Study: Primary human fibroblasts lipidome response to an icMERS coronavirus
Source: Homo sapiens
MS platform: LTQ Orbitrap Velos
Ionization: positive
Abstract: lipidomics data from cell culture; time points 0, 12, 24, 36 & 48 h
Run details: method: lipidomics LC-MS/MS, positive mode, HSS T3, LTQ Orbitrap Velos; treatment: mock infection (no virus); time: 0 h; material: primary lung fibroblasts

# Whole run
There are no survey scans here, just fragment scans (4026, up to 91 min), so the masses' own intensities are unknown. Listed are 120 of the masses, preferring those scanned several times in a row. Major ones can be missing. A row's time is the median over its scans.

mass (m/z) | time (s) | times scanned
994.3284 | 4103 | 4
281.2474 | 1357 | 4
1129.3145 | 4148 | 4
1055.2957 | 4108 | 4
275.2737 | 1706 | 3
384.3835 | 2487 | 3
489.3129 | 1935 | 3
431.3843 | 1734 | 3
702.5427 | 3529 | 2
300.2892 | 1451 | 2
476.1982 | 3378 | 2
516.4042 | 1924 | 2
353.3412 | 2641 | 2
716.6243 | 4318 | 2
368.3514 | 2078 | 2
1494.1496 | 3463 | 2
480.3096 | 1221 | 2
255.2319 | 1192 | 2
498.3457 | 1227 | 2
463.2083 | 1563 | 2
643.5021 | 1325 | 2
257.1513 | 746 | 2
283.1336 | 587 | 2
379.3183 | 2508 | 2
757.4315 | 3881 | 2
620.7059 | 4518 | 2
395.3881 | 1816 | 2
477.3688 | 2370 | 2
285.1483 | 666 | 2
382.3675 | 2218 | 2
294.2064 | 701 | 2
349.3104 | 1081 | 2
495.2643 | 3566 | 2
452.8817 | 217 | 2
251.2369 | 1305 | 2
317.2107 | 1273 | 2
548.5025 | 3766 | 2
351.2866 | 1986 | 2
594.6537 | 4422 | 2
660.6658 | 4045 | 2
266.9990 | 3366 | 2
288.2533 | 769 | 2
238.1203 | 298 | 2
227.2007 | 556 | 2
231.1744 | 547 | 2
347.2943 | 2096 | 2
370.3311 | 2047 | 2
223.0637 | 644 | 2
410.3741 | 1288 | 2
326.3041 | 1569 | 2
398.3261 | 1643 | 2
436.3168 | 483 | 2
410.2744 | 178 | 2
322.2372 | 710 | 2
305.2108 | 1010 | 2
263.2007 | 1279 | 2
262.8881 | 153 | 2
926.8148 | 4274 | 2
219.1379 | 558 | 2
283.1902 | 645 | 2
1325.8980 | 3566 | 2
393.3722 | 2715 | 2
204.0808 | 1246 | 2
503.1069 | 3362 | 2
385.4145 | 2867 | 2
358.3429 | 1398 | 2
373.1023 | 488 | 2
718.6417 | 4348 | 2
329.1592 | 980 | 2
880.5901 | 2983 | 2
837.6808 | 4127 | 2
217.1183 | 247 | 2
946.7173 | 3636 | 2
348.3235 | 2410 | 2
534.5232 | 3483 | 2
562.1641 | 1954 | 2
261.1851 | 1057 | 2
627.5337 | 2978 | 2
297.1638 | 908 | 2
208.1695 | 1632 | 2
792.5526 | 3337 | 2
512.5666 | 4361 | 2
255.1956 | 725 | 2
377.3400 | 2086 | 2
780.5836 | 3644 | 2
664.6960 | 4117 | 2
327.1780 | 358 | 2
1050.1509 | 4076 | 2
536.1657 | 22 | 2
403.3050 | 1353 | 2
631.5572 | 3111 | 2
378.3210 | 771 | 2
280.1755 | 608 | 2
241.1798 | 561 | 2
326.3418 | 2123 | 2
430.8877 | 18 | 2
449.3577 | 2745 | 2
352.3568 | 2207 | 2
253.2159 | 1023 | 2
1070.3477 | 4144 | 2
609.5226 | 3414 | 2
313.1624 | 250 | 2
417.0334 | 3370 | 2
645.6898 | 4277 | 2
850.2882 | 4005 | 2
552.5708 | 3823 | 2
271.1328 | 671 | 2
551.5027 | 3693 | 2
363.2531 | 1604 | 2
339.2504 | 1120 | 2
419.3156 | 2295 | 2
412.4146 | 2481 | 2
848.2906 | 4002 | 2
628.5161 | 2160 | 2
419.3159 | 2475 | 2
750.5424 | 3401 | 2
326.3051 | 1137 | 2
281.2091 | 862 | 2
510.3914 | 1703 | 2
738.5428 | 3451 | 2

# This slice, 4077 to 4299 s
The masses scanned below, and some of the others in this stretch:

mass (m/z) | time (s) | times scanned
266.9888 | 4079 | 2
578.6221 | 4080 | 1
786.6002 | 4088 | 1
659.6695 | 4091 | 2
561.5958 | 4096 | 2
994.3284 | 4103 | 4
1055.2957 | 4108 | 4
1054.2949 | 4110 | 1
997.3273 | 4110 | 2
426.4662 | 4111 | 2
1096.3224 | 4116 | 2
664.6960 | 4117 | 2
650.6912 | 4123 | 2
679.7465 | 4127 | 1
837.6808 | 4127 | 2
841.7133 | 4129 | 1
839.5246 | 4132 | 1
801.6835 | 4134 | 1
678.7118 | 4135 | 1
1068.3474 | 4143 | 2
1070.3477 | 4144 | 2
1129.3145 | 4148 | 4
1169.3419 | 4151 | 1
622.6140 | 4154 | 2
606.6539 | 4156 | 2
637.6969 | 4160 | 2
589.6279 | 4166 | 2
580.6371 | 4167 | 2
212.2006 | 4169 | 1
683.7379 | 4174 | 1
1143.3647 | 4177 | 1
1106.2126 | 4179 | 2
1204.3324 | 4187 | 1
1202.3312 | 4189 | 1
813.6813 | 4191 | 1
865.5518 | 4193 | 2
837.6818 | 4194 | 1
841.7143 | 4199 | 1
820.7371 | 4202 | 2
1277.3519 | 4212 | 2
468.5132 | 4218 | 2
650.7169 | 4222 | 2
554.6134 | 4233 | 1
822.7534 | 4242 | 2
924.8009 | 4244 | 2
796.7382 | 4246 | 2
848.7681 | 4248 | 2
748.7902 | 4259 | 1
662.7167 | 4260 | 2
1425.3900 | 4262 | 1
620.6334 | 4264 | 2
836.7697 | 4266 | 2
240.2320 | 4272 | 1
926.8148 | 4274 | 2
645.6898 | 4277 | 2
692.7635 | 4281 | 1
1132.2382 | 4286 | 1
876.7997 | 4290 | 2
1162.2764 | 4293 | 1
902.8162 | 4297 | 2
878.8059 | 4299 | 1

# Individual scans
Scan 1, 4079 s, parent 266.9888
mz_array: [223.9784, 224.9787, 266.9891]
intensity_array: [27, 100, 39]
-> Likely inorganic or metal-containing ion.

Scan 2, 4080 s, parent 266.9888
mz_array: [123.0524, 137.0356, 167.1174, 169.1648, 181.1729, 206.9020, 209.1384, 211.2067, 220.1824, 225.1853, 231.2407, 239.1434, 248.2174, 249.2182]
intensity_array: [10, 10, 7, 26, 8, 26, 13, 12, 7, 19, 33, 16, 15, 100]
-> Likely inorganic or metal-containing ion. This scan alone may not settle the call.

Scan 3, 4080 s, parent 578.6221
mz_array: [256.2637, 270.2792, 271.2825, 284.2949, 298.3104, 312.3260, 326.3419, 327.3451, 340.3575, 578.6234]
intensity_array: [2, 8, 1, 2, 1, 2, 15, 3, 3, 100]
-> Fragment formulas: 326.3419 C21H44NO+, 270.2792 C17H36NO+. Tentatively N-octadecylhenicosanamide, CCCCCCCCCCCCCCCCCCCCC(=O)NCCCCCCCCCCCCCCCCCC or a related isomer (C39H79NO, [M+H]+).
Possible structures for C39H79NO [M+H]+ (probability):
N-octadecylhenicosanamide, CCCCCCCCCCCCCCCCCCCCC(=O)NCCCCCCCCCCCCCCCCCC 0.24
CCCCCCCCCCCCCCCCCCCCCC(=O)NCCCCCCCCCCCCCCCCC (in silico) 0.03
CCCCCCCCCCCCCCCCCCCCCCNC(=O)CCCCCCCCCCCCCCCC (in silico) 0.03
other 0.70

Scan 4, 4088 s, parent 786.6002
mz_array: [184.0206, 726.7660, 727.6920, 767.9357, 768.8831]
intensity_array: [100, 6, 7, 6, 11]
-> Tentative composition C44H85NO8P+.

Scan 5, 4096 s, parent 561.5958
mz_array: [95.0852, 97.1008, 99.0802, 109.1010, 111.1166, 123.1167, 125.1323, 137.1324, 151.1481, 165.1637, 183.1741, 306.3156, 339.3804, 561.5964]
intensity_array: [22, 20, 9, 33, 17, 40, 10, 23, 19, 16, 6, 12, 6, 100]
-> Fragment formulas: 137.1324 C10H17+, 123.1167 C9H15+, 109.1010 C8H13+, 95.0852 C7H11+. Tentative composition C39H77O+.
Possible structures for C39H76O [M+H]+ (probability):
nonatriacont-30-en-2-one, CCCCCCCCC=CCCCCCCCCCCCCCCCCCCCCCCCCCCCC(C)=O 0.35
other 0.65

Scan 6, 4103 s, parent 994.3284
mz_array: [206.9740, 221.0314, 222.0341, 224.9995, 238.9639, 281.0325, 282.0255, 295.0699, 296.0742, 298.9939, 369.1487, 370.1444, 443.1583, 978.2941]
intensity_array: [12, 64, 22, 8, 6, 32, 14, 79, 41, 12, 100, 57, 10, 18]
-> Likely siloxane background ion. This scan alone may not settle the call.

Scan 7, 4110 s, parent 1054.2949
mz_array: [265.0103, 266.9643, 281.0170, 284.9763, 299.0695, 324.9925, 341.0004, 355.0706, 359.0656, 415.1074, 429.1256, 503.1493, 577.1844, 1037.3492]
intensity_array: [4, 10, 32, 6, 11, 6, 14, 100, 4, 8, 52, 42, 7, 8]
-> Likely siloxane background ion. This scan alone may not settle the call.

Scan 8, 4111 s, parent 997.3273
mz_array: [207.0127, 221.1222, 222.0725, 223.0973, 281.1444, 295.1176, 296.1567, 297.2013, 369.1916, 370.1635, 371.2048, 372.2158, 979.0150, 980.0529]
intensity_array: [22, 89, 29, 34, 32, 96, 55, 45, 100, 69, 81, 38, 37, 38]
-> Likely siloxane background ion. This scan alone may not settle the call.

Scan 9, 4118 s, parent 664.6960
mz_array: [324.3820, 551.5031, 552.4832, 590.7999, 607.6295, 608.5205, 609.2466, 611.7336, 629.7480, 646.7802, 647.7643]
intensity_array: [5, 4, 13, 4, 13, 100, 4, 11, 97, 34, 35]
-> Tentative composition C44H90NO2+. This scan alone may not settle the call. Some main peaks are unassigned, so the spectrum may be mixed.

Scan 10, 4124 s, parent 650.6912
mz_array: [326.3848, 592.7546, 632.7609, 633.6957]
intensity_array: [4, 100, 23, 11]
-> Likely inorganic or metal-containing ion. This scan alone may not settle the call.

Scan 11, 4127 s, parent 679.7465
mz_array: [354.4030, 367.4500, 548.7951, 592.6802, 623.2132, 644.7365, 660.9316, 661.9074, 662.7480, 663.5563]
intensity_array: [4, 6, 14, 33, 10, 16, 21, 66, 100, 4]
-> Likely inorganic or metal-containing ion.

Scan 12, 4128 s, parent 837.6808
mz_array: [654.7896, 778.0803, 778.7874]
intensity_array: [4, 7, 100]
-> Composition C47H95N2NaO6P+; not identified further. This scan alone may not settle the call. Some main peaks are unassigned, so the spectrum may be mixed.

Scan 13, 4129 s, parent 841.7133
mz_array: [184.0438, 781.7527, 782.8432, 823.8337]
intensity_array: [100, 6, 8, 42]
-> Likely the lipid SM 44:2;O2 (C49H97N2O6P, [M+H]+). This scan alone may not settle the call.

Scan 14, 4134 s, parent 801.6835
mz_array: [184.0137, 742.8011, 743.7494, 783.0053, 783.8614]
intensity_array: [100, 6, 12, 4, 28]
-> Tentative composition C46H94N2O6P+.

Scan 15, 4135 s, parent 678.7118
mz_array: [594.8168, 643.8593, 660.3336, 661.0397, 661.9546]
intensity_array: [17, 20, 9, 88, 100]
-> Tentative composition C45H92NO2+. This scan alone may not settle the call.

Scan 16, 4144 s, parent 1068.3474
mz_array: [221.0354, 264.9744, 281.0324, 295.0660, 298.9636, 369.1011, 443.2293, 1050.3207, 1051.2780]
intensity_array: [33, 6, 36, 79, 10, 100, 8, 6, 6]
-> Likely siloxane background ion. This scan alone may not settle the call.

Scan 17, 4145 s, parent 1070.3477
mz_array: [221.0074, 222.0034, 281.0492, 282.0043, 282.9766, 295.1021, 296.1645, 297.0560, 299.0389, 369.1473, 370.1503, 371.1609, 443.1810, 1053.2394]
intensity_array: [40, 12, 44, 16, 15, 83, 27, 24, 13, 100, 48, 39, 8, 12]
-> Likely siloxane background ion. This scan alone may not settle the call.

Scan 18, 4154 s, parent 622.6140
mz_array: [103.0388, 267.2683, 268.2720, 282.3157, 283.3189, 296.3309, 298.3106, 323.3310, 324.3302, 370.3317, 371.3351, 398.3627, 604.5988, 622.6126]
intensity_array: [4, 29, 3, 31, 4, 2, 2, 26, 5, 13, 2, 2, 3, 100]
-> Tentative composition C40H80NO3+. This scan alone may not settle the call.

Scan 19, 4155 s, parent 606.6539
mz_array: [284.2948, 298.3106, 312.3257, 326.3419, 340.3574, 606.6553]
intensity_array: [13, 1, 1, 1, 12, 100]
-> Peaks explained: 340.3574 C22H46NO+, 284.2948 C18H38NO+. Tentative composition C41H84NO+.
Possible structures for C41H83NO [M+H]+ (probability):
CCCCCCCCCCCCCCCCCCCCCC(=O)NCCCCCCCCCCCCCCCCCCC (in silico) 0.07
CCCCCCCCCCCCCCCCCCCCCCCNC(=O)CCCCCCCCCCCCCCCCC (in silico) 0.05
other 0.88

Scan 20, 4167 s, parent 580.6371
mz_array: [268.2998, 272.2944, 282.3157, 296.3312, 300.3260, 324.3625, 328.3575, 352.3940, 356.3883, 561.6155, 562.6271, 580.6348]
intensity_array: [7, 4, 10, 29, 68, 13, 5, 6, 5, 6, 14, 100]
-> Precursor loses H2O to 562.6271. Candidate ion formulas, none certain: C39H82NO+, score 0.74. Top candidate: [M+H]+ of C39H81NO. If C39H82NO+: assigned product ions: 300.3260 C19H42NO+, 296.3312 C20H42N+. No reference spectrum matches.

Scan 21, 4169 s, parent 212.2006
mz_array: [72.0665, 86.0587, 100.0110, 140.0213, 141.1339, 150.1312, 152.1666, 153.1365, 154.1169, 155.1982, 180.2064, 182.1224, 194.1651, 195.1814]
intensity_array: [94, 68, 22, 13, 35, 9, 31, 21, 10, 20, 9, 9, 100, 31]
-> Tentative composition C13H26NO+. Some main peaks are unassigned, so the spectrum may be mixed.

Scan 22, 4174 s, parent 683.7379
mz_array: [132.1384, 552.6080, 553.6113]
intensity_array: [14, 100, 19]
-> Likely inorganic or metal-containing ion.

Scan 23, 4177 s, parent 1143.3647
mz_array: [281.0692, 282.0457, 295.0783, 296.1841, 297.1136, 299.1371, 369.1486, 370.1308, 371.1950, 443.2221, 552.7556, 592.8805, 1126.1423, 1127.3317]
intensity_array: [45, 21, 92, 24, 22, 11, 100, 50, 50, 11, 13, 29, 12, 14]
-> Likely siloxane background ion. This scan alone may not settle the call.

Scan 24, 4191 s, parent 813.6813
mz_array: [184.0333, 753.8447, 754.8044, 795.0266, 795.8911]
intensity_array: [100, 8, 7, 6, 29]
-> Tentative composition C47H94N2O6P+. This scan alone may not settle the call. Some main peaks are unassigned, so the spectrum may be mixed.

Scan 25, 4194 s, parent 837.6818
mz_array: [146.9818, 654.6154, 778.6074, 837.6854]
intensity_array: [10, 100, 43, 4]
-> Precursor loses C3H9N to 778.6074. Assigned ions: 778.6074 C44H86NNaO6P+, 146.9818 C2H5NaO4P+. Likely the lipid SM 42:1;O2 (C47H95N2O6P, [M+Na]+).

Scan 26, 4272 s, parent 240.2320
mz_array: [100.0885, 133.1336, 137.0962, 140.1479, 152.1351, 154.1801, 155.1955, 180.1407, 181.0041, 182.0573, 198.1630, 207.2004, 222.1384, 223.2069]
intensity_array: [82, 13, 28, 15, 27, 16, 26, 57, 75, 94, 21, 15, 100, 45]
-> No formula scored well. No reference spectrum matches.

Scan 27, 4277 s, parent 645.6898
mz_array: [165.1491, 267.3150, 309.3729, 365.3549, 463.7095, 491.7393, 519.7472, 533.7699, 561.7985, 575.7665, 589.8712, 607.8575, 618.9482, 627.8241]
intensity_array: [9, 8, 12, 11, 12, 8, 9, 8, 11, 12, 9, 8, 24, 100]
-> Likely inorganic or metal-containing ion.

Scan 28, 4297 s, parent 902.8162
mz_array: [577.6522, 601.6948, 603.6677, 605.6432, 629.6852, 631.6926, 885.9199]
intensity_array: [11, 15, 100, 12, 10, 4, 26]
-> Composition C57H108NO6+; not identified further. Class: Glycerolipids.

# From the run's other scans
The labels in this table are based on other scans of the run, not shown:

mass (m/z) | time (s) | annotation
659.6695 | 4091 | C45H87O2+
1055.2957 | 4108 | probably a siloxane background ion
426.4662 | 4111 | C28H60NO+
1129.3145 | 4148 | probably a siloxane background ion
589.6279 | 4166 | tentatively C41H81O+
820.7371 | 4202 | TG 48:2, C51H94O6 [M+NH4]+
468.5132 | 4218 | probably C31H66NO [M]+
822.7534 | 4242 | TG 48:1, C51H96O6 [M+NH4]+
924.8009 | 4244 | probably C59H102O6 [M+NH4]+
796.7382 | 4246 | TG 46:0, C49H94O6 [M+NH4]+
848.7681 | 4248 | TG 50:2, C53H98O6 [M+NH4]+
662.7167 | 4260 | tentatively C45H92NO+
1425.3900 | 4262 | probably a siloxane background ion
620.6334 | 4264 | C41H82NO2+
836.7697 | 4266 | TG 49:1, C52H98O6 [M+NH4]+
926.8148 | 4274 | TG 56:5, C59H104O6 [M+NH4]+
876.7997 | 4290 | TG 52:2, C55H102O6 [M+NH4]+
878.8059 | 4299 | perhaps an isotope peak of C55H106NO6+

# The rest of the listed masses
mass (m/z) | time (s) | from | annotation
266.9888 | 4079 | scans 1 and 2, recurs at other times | probably an inorganic or metal-containing ion (perhaps background, or a peak's tail)
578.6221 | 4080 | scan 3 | tentatively N-octadecylhenicosanamide or an isomer, C39H79NO [M+H]+
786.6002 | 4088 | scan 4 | tentatively C44H85NO8P+
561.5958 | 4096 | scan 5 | tentatively C39H77O+
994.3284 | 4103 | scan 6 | probably a siloxane background ion
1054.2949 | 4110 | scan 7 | probably a siloxane background ion
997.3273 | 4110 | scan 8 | probably a siloxane background ion
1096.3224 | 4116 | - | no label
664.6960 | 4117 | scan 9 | tentatively C44H90NO2+ (the spectrum may be mixed)
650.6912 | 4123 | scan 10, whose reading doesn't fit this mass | no label
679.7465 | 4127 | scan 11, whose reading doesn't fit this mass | no label
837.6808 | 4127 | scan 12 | probably C47H95N2NaO6P+ (the spectrum may be mixed)
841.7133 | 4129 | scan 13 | likely SM 44:2;O2, C49H97N2O6P [M+H]+
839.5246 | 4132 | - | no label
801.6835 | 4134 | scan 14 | tentatively C46H94N2O6P+
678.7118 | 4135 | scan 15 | tentatively C45H92NO2+
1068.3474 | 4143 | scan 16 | probably a siloxane background ion
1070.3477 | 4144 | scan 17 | probably a siloxane background ion
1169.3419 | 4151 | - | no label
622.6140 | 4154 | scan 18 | tentatively C40H80NO3+
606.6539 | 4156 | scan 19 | tentatively C41H84NO+
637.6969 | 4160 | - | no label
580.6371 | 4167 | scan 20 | no label
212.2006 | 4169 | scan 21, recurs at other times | tentatively C13H26NO+ (the spectrum may be mixed) (perhaps background, or a peak's tail)
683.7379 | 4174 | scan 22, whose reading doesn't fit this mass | no label
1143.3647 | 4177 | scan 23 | probably a siloxane background ion
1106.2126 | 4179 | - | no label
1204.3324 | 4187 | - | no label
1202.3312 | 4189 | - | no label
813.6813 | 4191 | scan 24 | tentatively C47H94N2O6P+ (the spectrum may be mixed)
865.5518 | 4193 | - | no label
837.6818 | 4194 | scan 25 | likely SM 42:1;O2, C47H95N2O6P [M+Na]+
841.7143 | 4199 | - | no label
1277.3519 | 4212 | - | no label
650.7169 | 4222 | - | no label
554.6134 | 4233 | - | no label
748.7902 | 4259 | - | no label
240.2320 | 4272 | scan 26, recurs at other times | no label (perhaps background, or a peak's tail)
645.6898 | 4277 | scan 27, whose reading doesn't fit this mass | no label
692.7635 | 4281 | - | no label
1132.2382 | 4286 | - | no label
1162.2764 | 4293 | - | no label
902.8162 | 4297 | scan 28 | C57H108NO6+